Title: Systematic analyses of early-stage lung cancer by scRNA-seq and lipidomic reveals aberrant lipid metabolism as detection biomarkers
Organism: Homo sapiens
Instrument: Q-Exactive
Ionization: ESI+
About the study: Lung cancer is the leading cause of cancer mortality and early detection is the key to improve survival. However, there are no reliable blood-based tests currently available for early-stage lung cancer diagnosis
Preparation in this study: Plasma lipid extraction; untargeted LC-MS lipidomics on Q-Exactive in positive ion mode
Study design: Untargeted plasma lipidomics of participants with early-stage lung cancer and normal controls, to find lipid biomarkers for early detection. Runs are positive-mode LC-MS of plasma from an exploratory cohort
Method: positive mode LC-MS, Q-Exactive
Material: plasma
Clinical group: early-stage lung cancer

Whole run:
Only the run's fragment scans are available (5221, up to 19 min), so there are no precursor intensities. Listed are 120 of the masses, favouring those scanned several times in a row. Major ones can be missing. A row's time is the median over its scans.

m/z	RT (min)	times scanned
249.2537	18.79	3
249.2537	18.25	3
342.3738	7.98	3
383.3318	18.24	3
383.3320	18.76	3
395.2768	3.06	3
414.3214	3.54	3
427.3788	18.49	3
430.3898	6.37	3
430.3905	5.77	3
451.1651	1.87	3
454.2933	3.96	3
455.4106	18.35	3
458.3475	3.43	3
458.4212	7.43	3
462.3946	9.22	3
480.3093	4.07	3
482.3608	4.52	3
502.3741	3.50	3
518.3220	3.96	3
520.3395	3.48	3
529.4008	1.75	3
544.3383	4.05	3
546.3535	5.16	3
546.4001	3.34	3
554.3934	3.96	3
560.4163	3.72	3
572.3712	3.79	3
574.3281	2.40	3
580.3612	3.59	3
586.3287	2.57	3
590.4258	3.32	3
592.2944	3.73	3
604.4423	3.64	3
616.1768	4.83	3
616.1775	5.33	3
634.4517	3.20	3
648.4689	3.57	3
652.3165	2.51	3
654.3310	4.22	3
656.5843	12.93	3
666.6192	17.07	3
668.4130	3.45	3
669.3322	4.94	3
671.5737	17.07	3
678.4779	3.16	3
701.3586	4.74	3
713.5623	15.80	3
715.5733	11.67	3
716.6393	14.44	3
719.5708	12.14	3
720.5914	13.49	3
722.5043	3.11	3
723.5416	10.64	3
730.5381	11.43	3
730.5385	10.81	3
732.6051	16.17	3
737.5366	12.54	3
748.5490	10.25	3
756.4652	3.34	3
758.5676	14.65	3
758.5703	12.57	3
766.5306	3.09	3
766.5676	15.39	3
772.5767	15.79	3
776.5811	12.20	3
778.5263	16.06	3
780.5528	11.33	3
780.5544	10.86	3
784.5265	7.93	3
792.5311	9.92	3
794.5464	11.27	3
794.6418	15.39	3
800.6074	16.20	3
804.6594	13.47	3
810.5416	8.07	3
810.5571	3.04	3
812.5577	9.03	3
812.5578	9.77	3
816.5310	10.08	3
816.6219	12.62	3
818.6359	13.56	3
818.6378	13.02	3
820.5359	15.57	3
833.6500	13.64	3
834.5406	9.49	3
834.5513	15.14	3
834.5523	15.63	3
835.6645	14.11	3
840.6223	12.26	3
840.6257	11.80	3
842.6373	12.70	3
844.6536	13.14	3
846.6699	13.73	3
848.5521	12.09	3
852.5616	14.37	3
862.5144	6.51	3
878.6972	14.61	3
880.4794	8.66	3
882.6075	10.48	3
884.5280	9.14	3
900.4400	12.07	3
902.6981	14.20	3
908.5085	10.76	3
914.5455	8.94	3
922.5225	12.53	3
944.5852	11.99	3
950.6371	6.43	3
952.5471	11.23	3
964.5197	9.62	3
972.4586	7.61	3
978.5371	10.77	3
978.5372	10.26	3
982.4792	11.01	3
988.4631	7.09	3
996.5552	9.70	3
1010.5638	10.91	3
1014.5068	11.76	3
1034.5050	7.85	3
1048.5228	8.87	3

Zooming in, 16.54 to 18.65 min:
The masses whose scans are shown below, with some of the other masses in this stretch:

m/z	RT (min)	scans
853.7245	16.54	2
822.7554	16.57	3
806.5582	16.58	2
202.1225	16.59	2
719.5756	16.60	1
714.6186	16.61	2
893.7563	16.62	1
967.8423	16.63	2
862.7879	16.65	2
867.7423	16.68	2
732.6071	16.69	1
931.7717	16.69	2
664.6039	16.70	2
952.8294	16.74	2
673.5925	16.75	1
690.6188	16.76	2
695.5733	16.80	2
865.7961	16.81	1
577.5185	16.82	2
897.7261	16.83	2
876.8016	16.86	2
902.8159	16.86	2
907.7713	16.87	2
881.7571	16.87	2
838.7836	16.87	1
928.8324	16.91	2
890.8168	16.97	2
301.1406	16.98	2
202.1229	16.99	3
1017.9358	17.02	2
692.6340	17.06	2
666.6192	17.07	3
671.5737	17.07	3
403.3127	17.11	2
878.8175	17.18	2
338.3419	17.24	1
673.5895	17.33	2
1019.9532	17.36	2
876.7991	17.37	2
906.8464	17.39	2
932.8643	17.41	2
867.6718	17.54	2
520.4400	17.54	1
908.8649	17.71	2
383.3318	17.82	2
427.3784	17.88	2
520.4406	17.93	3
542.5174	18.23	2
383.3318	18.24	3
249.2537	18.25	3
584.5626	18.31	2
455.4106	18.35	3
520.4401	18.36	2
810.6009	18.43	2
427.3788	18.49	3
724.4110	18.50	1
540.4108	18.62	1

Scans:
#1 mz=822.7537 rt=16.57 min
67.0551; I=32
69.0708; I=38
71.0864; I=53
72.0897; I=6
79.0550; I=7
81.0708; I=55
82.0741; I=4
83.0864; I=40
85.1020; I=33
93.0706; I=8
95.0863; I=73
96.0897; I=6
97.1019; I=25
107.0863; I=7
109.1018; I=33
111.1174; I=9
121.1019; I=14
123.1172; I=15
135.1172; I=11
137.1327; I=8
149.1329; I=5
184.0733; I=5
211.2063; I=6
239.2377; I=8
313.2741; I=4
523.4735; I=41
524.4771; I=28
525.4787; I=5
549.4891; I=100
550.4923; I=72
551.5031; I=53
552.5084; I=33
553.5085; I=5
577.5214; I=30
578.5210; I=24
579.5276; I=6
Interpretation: Composition C51H100NO6+; not identified further. Estimated probability 1.00. Likely class: Glycerolipids.
Annotated peaks:
- 67.0551 = C5H7+
- 69.0708 = C5H9+
- 71.0864 = C5H11+
- 79.0550 = C6H7+
- 81.0708 = C6H9+
- 83.0864 = C6H11+
- 85.1020 = C6H13+
- 93.0706 = C7H9+
- 95.0863 = C7H11+
- 97.1019 = C7H13+
- 107.0863 = C8H11+
- 109.1018 = C8H13+
- 111.1174 = C8H15+
- 121.1019 = C9H13+
- 123.1172 = C9H15+
- 135.1172 = C10H15+
- 137.1327 = C10H17+
- 149.1329 = C11H17+
- 211.2063 = C14H27O+
- 239.2377 = C16H31O+
- 313.2741 = C19H37O3+
- 523.4735 = C33H63O4+
- 549.4891 = C35H65O4+
- 551.5031 = C35H67O4+
- 577.5214 = C37H69O4+
- 578.5210 = C36H68NO4+

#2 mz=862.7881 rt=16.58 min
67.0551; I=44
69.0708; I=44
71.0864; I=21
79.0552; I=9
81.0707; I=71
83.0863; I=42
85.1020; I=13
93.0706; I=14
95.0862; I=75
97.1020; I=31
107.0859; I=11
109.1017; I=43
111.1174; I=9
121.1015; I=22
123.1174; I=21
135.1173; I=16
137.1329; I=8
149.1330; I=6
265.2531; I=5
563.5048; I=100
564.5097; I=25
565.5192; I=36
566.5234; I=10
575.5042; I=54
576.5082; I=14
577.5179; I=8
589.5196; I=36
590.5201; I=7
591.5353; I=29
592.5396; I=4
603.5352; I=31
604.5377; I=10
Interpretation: Level 3: TG 51:2 | C54H100O6 | [M+NH4]+.
Annotated peaks:
- 67.0551 = C5H7+
- 69.0708 = C5H9+
- 71.0864 = C5H11+
- 79.0552 = C6H7+
- 81.0707 = C6H9+
- 83.0863 = C6H11+
- 85.1020 = C6H13+
- 93.0706 = C7H9+
- 95.0862 = C7H11+
- 97.1020 = C7H13+
- 107.0859 = C8H11+
- 109.1017 = C8H13+
- 111.1174 = C8H15+
- 121.1015 = C9H13+
- 123.1174 = C9H15+
- 135.1173 = C10H15+
- 137.1329 = C10H17+
- 149.1330 = C11H17+
- 265.2531 = C18H33O+
- 563.5048 = C36H67O4+
- 565.5192 = C36H69O4+
- 575.5042 = C37H67O4+
- 577.5179 = C37H69O4+
- 589.5196 = C38H69O4+
- 591.5353 = C38H71O4+
- 603.5352 = C39H71O4+

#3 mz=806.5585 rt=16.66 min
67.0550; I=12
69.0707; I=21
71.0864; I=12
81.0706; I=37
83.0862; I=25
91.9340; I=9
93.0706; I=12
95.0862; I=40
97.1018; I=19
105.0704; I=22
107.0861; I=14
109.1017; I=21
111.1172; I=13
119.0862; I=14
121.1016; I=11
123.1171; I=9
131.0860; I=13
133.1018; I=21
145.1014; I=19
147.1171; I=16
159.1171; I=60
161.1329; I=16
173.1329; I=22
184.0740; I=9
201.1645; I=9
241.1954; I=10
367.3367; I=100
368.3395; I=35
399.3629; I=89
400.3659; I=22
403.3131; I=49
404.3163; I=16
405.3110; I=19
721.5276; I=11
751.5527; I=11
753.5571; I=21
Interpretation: Fragments with one fitting formula: 133.1018 C10H13+, 131.0860 C10H11+, 123.1171 C9H15+, 121.1016 C9H13+, 119.0862 C9H11+, 111.1172 C8H15+, 109.1017 C8H13+, 107.0861 C8H11+, 105.0704 C8H9+, 97.1018 C7H13+, 95.0862 C7H11+, 93.0706 C7H9+, 83.0862 C6H11+, 81.0706 C6H9+, 71.0864 C5H11+, 69.0707 C5H9+, 67.0550 C5H7+.

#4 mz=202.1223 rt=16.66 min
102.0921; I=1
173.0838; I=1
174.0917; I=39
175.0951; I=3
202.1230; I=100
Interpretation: Tentatively 6-ethoxy-2,4-dimethylquinoline, CCOc1ccc2nc(C)cc(C)c2c1 (C13H15NO, [M+H]+). Estimated probability 0.66.
Annotated peaks:
- 174.0917 = C11H12NO+ (loss of C2H4)
- 202.1230 = precursor
Candidates for C13H15NO [M+H]+, with the chance of each:
- 66% 6-ethoxy-2,4-dimethylquinoline, CCOc1ccc2nc(C)cc(C)c2c1
- 34% none of these

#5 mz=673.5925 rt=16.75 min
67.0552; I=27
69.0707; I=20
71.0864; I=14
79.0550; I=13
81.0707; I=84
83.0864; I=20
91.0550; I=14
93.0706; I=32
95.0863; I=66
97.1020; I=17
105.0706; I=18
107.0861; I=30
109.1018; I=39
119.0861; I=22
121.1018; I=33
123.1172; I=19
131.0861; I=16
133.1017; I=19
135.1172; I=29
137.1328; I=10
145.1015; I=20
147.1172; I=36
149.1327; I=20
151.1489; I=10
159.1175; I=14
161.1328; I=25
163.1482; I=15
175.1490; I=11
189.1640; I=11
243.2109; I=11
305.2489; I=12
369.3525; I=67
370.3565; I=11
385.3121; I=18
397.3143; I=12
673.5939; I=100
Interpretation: Likely the lipid CE 20:4 (C47H76O2, [M+H]+). Estimated probability 0.84.
Annotated peaks:
- 67.0552 = C5H7+
- 69.0707 = C5H9+
- 71.0864 = C5H11+
- 79.0550 = C6H7+
- 81.0707 = C6H9+
- 83.0864 = C6H11+
- 91.0550 = C7H7+
- 93.0706 = C7H9+
- 95.0863 = C7H11+
- 97.1020 = C7H13+
- 105.0706 = C8H9+
- 107.0861 = C8H11+
- 109.1018 = C8H13+
- 119.0861 = C9H11+
- 121.1018 = C9H13+
- 123.1172 = C9H15+
- 131.0861 = C10H11+
- 133.1017 = C10H13+
- 135.1172 = C10H15+
- 137.1328 = C10H17+
- 145.1015 = C11H13+
- 147.1172 = C11H15+
- 149.1327 = C11H17+
- 151.1489 = C11H19+
- 159.1175 = C12H15+
- 161.1328 = C12H17+
- 163.1482 = C12H19+
- 175.1490 = C13H19+
- 189.1640 = C14H21+
- 243.2109 = C18H27+
- 305.2489 = C20H33O2+
- 369.3525 = C27H45+
- 385.3121 = C26H41O2+
- 397.3143 = C27H41O2+
- 673.5939 = precursor

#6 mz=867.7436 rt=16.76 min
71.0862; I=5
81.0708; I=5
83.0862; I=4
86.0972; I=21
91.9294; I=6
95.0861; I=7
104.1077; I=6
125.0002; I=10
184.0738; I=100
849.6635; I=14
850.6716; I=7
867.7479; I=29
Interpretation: Elutes with scan 2, and together they fit one molecule, C54H100O6, as [M+NH4]+ there and [M+Na]+ here. Without that clue: Fragments with one fitting formula: 104.1077 C5H14NO+, 95.0861 C7H11+, 86.0972 C5H12N+.

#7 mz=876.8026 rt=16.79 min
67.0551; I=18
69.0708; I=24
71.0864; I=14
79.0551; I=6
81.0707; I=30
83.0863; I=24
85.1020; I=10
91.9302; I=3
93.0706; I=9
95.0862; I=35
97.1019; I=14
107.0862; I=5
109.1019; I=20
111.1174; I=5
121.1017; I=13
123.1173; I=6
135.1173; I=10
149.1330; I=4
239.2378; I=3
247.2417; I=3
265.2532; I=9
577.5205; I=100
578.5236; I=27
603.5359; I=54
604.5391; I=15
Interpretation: Lipid: TG 52:2 (C55H102O6, [M+NH4]+).
Annotated peaks:
- 67.0551 = C5H7+
- 69.0708 = C5H9+
- 71.0864 = C5H11+
- 79.0551 = C6H7+
- 81.0707 = C6H9+
- 83.0863 = C6H11+
- 85.1020 = C6H13+
- 93.0706 = C7H9+
- 95.0862 = C7H11+
- 97.1019 = C7H13+
- 107.0862 = C8H11+
- 109.1019 = C8H13+
- 111.1174 = C8H15+
- 121.1017 = C9H13+
- 123.1173 = C9H15+
- 135.1173 = C10H15+
- 149.1330 = C11H17+
- 265.2532 = C18H33O+
- 577.5205 = C37H69O4+
- 603.5359 = C39H71O4+

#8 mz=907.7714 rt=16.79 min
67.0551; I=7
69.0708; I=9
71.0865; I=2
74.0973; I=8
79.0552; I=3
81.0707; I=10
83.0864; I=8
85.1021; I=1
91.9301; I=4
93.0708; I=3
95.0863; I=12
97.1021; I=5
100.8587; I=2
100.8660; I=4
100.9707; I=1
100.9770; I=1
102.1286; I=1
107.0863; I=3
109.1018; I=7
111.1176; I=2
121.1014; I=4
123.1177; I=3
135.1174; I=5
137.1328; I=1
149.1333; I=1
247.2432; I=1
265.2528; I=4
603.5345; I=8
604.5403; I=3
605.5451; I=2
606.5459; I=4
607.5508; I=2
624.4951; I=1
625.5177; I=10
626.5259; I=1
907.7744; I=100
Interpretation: Tentative composition C57H104NaO6+.
Annotated peaks:
- 67.0551 = C5H7+
- 69.0708 = C5H9+
- 71.0865 = C5H11+
- 79.0552 = C6H7+
- 81.0707 = C6H9+
- 83.0864 = C6H11+
- 85.1021 = C6H13+
- 93.0708 = C7H9+
- 95.0863 = C7H11+
- 97.1021 = C7H13+
- 107.0863 = C8H11+
- 109.1018 = C8H13+
- 111.1176 = C8H15+
- 121.1014 = C9H13+
- 123.1177 = C9H15+
- 135.1174 = C10H15+
- 137.1328 = C10H17+
- 149.1333 = C11H17+
- 247.2432 = C18H31+
- 625.5177 = C39H70NaO4+
- 907.7744 = precursor

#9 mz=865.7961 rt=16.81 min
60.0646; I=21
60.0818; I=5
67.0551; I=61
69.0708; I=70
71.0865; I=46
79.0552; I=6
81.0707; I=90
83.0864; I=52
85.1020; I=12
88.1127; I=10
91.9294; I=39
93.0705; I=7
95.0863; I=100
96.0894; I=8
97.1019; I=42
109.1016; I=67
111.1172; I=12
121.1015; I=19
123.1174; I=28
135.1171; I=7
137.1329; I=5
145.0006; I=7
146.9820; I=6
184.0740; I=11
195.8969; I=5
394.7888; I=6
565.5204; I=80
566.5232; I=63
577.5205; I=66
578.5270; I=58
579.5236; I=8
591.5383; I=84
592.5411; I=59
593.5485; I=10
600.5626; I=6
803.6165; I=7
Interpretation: Composition C53H105N2O6+; not identified further. This ion alone may not settle the call. Estimated probability 0.94.
Annotated peaks:
- 60.0818 = C3H10N+
- 67.0551 = C5H7+
- 69.0708 = C5H9+
- 71.0865 = C5H11+
- 79.0552 = C6H7+
- 81.0707 = C6H9+
- 83.0864 = C6H11+
- 85.1020 = C6H13+
- 88.1127 = C5H14N+
- 93.0705 = C7H9+
- 95.0863 = C7H11+
- 97.1019 = C7H13+
- 109.1016 = C8H13+
- 111.1172 = C8H15+
- 121.1015 = C9H13+
- 123.1174 = C9H15+
- 135.1171 = C10H15+
- 137.1329 = C10H17+
- 565.5204 = C36H69O4+
- 600.5626 = C36H74NO5+

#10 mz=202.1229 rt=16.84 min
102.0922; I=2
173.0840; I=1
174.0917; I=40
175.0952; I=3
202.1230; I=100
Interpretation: Tentatively 6-ethoxy-2,4-dimethylquinoline, CCOc1ccc2nc(C)cc(C)c2c1 (C13H15NO, [M+H]+). Estimated probability 0.66.
Annotated peaks:
- 102.0922 = C5H12NO+ (loss of C8H4)
- 174.0917 = C11H12NO+ (loss of C2H4)
- 202.1230 = precursor
Candidates for C13H15NO [M+H]+, with the chance of each:
- 66% 6-ethoxy-2,4-dimethylquinoline, CCOc1ccc2nc(C)cc(C)c2c1
- 34% none of these

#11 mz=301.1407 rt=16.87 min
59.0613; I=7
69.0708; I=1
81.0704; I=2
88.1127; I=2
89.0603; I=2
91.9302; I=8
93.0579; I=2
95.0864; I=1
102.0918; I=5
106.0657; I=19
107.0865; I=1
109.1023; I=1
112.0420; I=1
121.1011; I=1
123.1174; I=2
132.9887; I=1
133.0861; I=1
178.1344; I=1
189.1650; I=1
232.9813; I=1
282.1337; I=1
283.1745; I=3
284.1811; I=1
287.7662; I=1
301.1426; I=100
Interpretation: Tentative composition C16H22NaO4+. A better scan would help confirm this.

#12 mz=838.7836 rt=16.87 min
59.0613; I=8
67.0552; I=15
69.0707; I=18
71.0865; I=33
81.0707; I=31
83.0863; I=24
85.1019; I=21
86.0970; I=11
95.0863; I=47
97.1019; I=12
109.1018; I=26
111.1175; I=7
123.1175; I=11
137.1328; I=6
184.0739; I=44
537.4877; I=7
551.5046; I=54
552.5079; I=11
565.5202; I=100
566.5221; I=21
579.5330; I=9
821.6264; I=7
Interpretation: The ion is best explained as C52H104NO6+.
Annotated peaks:
- 67.0552 = C5H7+
- 69.0707 = C5H9+
- 71.0865 = C5H11+
- 81.0707 = C6H9+
- 83.0863 = C6H11+
- 85.1019 = C6H13+
- 86.0970 = C5H12N+
- 95.0863 = C7H11+
- 97.1019 = C7H13+
- 109.1018 = C8H13+
- 111.1175 = C8H15+
- 123.1175 = C9H15+
- 137.1328 = C10H17+
- 537.4877 = C34H65O4+
- 551.5046 = C35H67O4+
- 565.5202 = C36H69O4+

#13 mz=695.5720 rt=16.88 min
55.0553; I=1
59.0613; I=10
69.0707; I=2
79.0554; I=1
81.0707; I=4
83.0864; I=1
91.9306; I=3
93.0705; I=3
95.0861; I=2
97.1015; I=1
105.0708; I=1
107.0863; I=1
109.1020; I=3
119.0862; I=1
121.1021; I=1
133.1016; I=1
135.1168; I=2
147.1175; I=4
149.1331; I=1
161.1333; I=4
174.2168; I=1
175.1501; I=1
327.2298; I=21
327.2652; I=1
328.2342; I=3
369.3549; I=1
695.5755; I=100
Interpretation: Elutes with scan 5, and together they fit one molecule, C47H76O2, as [M+H]+ there and [M+Na]+ here. A weak lead: CE 20:4, C47H76O2, [M+Na]+. Estimated probability 0.64.
Annotated peaks:
- 69.0707 = C5H9+
- 81.0707 = C6H9+
- 93.0705 = C7H9+
- 95.0861 = C7H11+
- 105.0708 = C8H9+
- 107.0863 = C8H11+
- 109.1020 = C8H13+
- 119.0862 = C9H11+
- 133.1016 = C10H13+
- 135.1168 = C10H15+
- 147.1175 = C11H15+
- 149.1331 = C11H17+
- 161.1333 = C12H17+
- 327.2298 = C20H32NaO2+
- 369.3549 = C27H45+
- 695.5755 = precursor

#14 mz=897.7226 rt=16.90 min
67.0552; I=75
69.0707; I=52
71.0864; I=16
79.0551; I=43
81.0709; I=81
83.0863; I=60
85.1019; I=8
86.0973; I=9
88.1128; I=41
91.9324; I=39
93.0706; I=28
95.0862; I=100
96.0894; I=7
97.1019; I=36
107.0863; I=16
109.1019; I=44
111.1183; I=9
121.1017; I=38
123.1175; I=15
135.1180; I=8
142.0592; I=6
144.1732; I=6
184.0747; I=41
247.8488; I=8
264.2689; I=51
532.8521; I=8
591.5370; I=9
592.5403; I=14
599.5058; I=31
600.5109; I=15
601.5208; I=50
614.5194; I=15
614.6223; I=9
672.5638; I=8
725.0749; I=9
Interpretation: Comes out with scan 7, and together they fit one molecule, C55H102O6, as [M+NH4]+ there and [M+K]+ here. Going by this scan only: Fragments with one fitting formula: 135.1180 C10H15+, 123.1175 C9H15+, 121.1017 C9H13+, 111.1183 C8H15+, 109.1019 C8H13+, 107.0863 C8H11+, 97.1019 C7H13+, 95.0862 C7H11+, 93.0706 C7H9+, 88.1128 C5H14N+, 86.0973 C5H12N+, 85.1019 C6H13+, 83.0863 C6H11+, 81.0709 C6H9+, 79.0551 C6H7+, 71.0864 C5H11+, 69.0707 C5H9+, 67.0552 C5H7+.

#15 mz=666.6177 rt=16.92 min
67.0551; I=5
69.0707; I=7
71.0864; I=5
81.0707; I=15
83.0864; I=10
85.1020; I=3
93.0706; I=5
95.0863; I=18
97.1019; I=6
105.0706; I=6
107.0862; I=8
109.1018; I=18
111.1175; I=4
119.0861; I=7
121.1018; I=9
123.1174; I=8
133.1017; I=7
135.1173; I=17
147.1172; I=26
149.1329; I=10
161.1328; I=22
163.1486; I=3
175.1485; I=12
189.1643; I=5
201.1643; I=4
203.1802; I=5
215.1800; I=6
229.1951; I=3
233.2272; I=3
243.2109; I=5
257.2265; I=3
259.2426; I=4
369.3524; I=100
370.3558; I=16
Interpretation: CE 18:2, C45H76O2, [M+NH4]+; cholesteryl ester by its class-specific fragments.
Annotated peaks:
- 67.0551 = C5H7+
- 69.0707 = C5H9+
- 71.0864 = C5H11+
- 81.0707 = C6H9+
- 83.0864 = C6H11+
- 93.0706 = C7H9+
- 95.0863 = C7H11+
- 97.1019 = C7H13+
- 105.0706 = C8H9+
- 107.0862 = C8H11+
- 109.1018 = C8H13+
- 111.1175 = C8H15+
- 119.0861 = C9H11+
- 121.1018 = C9H13+
- 123.1174 = C9H15+
- 133.1017 = C10H13+
- 135.1173 = C10H15+
- 147.1172 = C11H15+
- 149.1329 = C11H17+
- 161.1328 = C12H17+
- 175.1485 = C13H19+
- 189.1643 = C14H21+
- 203.1802 = C15H23+
- 215.1800 = C16H23+
- 243.2109 = C18H27+
- 259.2426 = C19H31+
- 369.3524 = C27H45+

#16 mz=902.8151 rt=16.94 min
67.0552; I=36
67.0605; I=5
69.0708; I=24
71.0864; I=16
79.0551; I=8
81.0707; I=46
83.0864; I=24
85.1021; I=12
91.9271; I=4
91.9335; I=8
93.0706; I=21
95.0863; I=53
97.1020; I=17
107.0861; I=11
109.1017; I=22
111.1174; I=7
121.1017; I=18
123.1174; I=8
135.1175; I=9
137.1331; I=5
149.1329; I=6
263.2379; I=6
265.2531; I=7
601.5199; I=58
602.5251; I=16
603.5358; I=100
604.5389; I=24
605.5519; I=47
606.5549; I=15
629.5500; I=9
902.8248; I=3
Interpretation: [M+NH4]+ of TG 54:3, C57H104O6 (rule-based lipid annotation). Sum composition; the individual chains are not resolved.
Annotated peaks:
- 67.0552 = C5H7+
- 69.0708 = C5H9+
- 71.0864 = C5H11+
- 79.0551 = C6H7+
- 81.0707 = C6H9+
- 83.0864 = C6H11+
- 85.1021 = C6H13+
- 93.0706 = C7H9+
- 95.0863 = C7H11+
- 97.1020 = C7H13+
- 107.0861 = C8H11+
- 109.1017 = C8H13+
- 111.1174 = C8H15+
- 121.1017 = C9H13+
- 123.1174 = C9H15+
- 135.1175 = C10H15+
- 137.1331 = C10H17+
- 149.1329 = C11H17+
- 263.2379 = C18H31O+
- 265.2531 = C18H33O+
- 601.5199 = C39H69O4+
- 603.5358 = C39H71O4+
- 605.5519 = C39H73O4+
- 629.5500 = C41H73O4+
- 902.8248 = precursor

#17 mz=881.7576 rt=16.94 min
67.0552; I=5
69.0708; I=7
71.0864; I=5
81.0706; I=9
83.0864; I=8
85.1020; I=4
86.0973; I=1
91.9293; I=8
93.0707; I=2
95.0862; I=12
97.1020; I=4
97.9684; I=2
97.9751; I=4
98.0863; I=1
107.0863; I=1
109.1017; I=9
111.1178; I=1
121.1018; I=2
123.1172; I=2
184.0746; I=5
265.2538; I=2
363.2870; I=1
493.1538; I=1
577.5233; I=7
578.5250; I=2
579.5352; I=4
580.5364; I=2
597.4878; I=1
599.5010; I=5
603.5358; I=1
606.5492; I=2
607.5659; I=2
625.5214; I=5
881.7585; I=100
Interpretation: Elutes with scan 7, and the two masses fit one molecule, C55H102O6, as [M+NH4]+ there and [M+Na]+ here. Without that clue: Fragments with one fitting formula: 123.1172 C9H15+, 121.1018 C9H13+, 111.1178 C8H15+, 109.1017 C8H13+, 107.0863 C8H11+, 97.1020 C7H13+, 95.0862 C7H11+, 93.0707 C7H9+, 86.0973 C5H12N+, 85.1020 C6H13+, 83.0864 C6H11+, 81.0706 C6H9+, 71.0864 C5H11+, 69.0708 C5H9+, 67.0552 C5H7+.

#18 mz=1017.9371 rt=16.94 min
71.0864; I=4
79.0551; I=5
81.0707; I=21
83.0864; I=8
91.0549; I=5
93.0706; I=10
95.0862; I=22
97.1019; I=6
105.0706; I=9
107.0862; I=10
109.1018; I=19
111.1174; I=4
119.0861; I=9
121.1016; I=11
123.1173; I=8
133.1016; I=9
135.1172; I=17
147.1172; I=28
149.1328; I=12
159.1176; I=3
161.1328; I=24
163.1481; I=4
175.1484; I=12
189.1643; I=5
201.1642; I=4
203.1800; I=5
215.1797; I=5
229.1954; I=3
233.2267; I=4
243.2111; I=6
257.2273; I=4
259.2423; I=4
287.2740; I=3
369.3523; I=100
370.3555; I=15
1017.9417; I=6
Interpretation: Fragments with one fitting formula: 135.1172 C10H15+, 133.1016 C10H13+, 123.1173 C9H15+, 121.1016 C9H13+, 119.0861 C9H11+, 109.1018 C8H13+, 107.0862 C8H11+, 105.0706 C8H9+, 97.1019 C7H13+, 95.0862 C7H11+, 93.0706 C7H9+, 83.0864 C6H11+, 81.0707 C6H9+, 79.0551 C6H7+.

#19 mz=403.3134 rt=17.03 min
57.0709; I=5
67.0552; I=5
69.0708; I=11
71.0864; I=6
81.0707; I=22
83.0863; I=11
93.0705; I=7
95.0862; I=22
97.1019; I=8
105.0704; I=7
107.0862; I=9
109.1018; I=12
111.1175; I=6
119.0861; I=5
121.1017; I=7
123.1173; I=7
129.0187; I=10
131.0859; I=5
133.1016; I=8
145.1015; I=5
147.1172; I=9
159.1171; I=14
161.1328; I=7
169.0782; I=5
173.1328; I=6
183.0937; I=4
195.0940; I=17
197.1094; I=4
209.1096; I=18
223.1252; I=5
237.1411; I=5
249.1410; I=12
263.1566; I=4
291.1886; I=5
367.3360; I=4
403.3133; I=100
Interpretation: Formula candidates: C28H39N2+ 0.11. Fragments with one fitting formula: 133.1016 C10H13+, 131.0859 C10H11+, 123.1173 C9H15+, 121.1017 C9H13+, 119.0861 C9H11+, 111.1175 C8H15+, 109.1018 C8H13+, 107.0862 C8H11+, 105.0704 C8H9+, 97.1019 C7H13+, 95.0862 C7H11+, 93.0705 C7H9+, 83.0863 C6H11+, 81.0707 C6H9+, 71.0864 C5H11+, 69.0708 C5H9+, 67.0552 C5H7+, 57.0709 C4H9+.

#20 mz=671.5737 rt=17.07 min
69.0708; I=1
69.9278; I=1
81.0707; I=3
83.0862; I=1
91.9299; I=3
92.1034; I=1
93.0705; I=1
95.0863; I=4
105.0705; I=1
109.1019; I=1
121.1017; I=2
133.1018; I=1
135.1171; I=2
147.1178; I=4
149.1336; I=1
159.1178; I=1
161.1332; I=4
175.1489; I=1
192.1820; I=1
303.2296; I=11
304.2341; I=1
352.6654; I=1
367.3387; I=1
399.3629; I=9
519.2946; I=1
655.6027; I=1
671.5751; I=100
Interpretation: Comes out with scan 15, and together they fit one molecule, C45H76O2, as [M+NH4]+ there and [M+Na]+ here. That would make the ion C45H76NaO2+.
Annotated peaks:
- 69.0708 = C5H9+
- 81.0707 = C6H9+
- 83.0862 = C6H11+
- 93.0705 = C7H9+
- 95.0863 = C7H11+
- 105.0705 = C8H9+
- 109.1019 = C8H13+
- 121.1017 = C9H13+
- 133.1018 = C10H13+
- 135.1171 = C10H15+
- 147.1178 = C11H15+
- 149.1336 = C11H17+
- 159.1178 = C12H15+
- 161.1332 = C12H17+
- 175.1489 = C13H19+
- 303.2296 = C18H32NaO2+
- 367.3387 = C27H43+
- 671.5751 = precursor

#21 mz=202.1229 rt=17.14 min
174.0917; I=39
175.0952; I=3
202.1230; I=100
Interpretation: Tentatively 6-ethoxy-2,4-dimethylquinoline, CCOc1ccc2nc(C)cc(C)c2c1 (C13H15NO, [M+H]+). Estimated probability 0.67.
Annotated peaks:
- 174.0917 = C11H12NO+ (loss of C2H4)
- 202.1230 = precursor
Candidates for C13H15NO [M+H]+, with the chance of each:
- 67% 6-ethoxy-2,4-dimethylquinoline, CCOc1ccc2nc(C)cc(C)c2c1
- 33% none of these

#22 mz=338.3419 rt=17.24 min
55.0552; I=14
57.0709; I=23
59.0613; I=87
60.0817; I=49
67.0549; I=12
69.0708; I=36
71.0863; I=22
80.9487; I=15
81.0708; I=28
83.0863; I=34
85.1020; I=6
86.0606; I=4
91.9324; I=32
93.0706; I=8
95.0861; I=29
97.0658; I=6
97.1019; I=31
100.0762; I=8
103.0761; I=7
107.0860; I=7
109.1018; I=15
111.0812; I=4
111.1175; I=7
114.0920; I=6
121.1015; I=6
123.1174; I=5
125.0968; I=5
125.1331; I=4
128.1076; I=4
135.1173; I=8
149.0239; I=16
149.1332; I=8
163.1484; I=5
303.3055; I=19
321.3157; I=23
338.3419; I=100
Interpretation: C22H44NO+; most likely C22H43NO as [M+H]+. No structure assigned. Estimated probability 0.81.
Annotated peaks:
- 55.0552 = C4H7+
- 57.0709 = C4H9+
- 60.0817 = C3H10N+
- 67.0549 = C5H7+
- 69.0708 = C5H9+
- 71.0863 = C5H11+
- 81.0708 = C6H9+
- 83.0863 = C6H11+
- 85.1020 = C6H13+
- 86.0606 = C4H8NO+
- 93.0706 = C7H9+
- 95.0861 = C7H11+
- 97.0658 = C6H9O+
- 97.1019 = C7H13+
- 100.0762 = C5H10NO+
- 107.0860 = C8H11+
- 109.1018 = C8H13+
- 111.0812 = C7H11O+
- 111.1175 = C8H15+
- 114.0920 = C6H12NO+
- 121.1015 = C9H13+
- 123.1174 = C9H15+
- 125.0968 = C8H13O+
- 125.1331 = C9H17+
- 128.1076 = C7H14NO+
- 135.1173 = C10H15+
- 149.1332 = C11H17+
- 163.1484 = C12H19+
- 303.3055 = C22H39+ (loss of H2O + NH3)
- 321.3157 = C22H41O+ (loss of NH3)
- 338.3419 = precursor

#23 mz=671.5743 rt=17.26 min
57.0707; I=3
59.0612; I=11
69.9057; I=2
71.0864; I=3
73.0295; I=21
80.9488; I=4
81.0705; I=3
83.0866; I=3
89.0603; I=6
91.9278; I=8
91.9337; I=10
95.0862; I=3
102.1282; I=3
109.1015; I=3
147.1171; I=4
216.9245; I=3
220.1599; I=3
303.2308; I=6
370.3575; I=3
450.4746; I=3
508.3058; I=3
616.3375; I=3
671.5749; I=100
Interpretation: This mass peaks at the same time as that of scan 15, and together they fit one molecule, C45H76O2, as [M+NH4]+ there and [M+Na]+ here. A weak lead: CE 18:2, C45H76O2, [M+Na]+. A better scan would help confirm this. Estimated probability 0.59.
Annotated peaks:
- 57.0707 = C4H9+
- 71.0864 = C5H11+
- 73.0295 = C3H5O2+
- 81.0705 = C6H9+
- 83.0866 = C6H11+
- 95.0862 = C7H11+
- 109.1015 = C8H13+
- 147.1171 = C11H15+
- 303.2308 = C18H32NaO2+
- 671.5749 = precursor

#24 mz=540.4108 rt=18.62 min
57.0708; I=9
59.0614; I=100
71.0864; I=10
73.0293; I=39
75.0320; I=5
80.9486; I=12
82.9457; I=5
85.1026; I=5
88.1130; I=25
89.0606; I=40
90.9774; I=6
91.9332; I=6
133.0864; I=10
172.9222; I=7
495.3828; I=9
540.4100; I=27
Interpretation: Fragments with one fitting formula: 89.0606 C4H9O2+, 88.1130 C5H14N+, 73.0293 C3H5O2+, 71.0864 C5H11+, 59.0614 C2H7N2+, 57.0708 C4H9+. Commonly read as 89.0606 (polyethylene glycol unit), though other structures fit.

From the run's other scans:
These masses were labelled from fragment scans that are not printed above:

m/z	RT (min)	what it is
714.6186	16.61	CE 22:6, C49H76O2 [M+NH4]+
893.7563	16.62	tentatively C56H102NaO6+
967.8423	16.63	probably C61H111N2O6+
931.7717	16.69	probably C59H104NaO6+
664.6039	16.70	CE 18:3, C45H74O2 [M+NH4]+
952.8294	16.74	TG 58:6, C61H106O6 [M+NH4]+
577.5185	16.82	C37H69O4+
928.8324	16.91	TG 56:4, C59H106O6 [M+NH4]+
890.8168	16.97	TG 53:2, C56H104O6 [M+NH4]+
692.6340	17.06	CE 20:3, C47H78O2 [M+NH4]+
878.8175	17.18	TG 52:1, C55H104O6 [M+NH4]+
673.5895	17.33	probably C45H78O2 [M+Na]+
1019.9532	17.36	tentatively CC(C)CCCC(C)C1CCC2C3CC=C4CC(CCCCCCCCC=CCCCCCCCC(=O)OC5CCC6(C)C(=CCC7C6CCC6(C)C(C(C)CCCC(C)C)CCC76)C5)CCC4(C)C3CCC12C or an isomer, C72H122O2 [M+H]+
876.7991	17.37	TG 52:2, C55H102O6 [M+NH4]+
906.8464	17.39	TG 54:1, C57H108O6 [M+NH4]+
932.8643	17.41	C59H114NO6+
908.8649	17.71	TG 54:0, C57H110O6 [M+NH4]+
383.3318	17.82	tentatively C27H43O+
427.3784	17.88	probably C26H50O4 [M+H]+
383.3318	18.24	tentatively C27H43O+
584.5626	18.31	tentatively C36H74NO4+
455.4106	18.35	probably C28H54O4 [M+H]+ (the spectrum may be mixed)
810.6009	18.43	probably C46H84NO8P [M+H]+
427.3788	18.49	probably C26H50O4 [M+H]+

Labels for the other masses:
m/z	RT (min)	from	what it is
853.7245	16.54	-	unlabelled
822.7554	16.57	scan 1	C51H100NO6+
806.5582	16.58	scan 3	unlabelled
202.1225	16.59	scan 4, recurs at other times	tentatively 6-ethoxy-2,4-dimethylquinoline, C13H15NO [M+H]+ (perhaps background, or a peak's tail)
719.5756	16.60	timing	probably [M+Na]+ of the molecule that gives 714.6186 (CE 22:6)
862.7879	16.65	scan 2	TG 51:2, C54H100O6 [M+NH4]+
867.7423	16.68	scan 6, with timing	probably [M+Na]+ of the molecule that gives 862.7879 (TG 51:2)
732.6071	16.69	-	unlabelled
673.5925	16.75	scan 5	likely CE 20:4, C47H76O2 [M+H]+
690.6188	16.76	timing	probably [M+NH4]+ of the molecule that gives 673.5925 (likely CE 20:4)
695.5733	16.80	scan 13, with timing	probably [M+Na]+ of the molecule that gives 673.5925 (likely CE 20:4)
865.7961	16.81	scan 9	probably C53H105N2O6+
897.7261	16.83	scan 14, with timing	probably [M+K]+ of the molecule that gives 876.8016 (TG 52:2)
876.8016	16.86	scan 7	TG 52:2, C55H102O6 [M+NH4]+
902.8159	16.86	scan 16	TG 54:3, C57H104O6 [M+NH4]+
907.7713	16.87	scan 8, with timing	probably [M+Na]+ of the molecule that gives 902.8159 (TG 54:3)
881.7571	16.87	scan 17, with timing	probably [M+Na]+ of the molecule that gives 876.8016 (TG 52:2)
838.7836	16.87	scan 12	C52H104NO6+
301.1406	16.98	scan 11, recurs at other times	tentatively C16H22NaO4+ (perhaps background, or a peak's tail)
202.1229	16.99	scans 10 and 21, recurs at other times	tentatively 6-ethoxy-2,4-dimethylquinoline, C13H15NO [M+H]+ (perhaps background, or a peak's tail)
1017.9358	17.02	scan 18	unlabelled
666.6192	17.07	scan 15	CE 18:2, C45H76O2 [M+NH4]+
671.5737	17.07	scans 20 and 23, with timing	probably [M+Na]+ of the molecule that gives 666.6192 (CE 18:2)
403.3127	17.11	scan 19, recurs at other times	unlabelled (perhaps background, or a peak's tail)
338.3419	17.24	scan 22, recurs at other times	probably C22H43NO [M+H]+ (perhaps background, or a peak's tail)
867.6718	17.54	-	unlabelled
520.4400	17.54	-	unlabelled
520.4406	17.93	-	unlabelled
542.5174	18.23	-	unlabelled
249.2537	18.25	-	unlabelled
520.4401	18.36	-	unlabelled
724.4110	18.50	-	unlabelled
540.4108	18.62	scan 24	unlabelled

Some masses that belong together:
- At 16.61 min, 2 masses probably come from one molecule, CE 22:6 (C49H76O2): 714.6186 [M+NH4]+ and 719.5756 [M+Na]+.
- At 16.65 min, 2 masses probably come from one molecule, TG 51:2 (C54H100O6): 862.7879 [M+NH4]+ and 867.7423 [M+Na]+.
- At 16.75 min, 3 masses probably come from one molecule, likely CE 20:4 (C47H76O2): 673.5925 [M+H]+, 695.5733 [M+Na]+ and 690.6188 [M+NH4]+.
- At 16.86 min, 3 masses probably come from one molecule, TG 52:2 (C55H102O6): 876.8016 [M+NH4]+, 881.7571 [M+Na]+ and 897.7261 [M+K]+.
- At 16.86 min, 2 masses probably come from one molecule, TG 54:3 (C57H104O6): 902.8159 [M+NH4]+ and 907.7713 [M+Na]+.
- At 17.07 min, 2 masses probably come from one molecule, CE 18:2 (C45H76O2): 666.6192 [M+NH4]+ and 671.5737 [M+Na]+.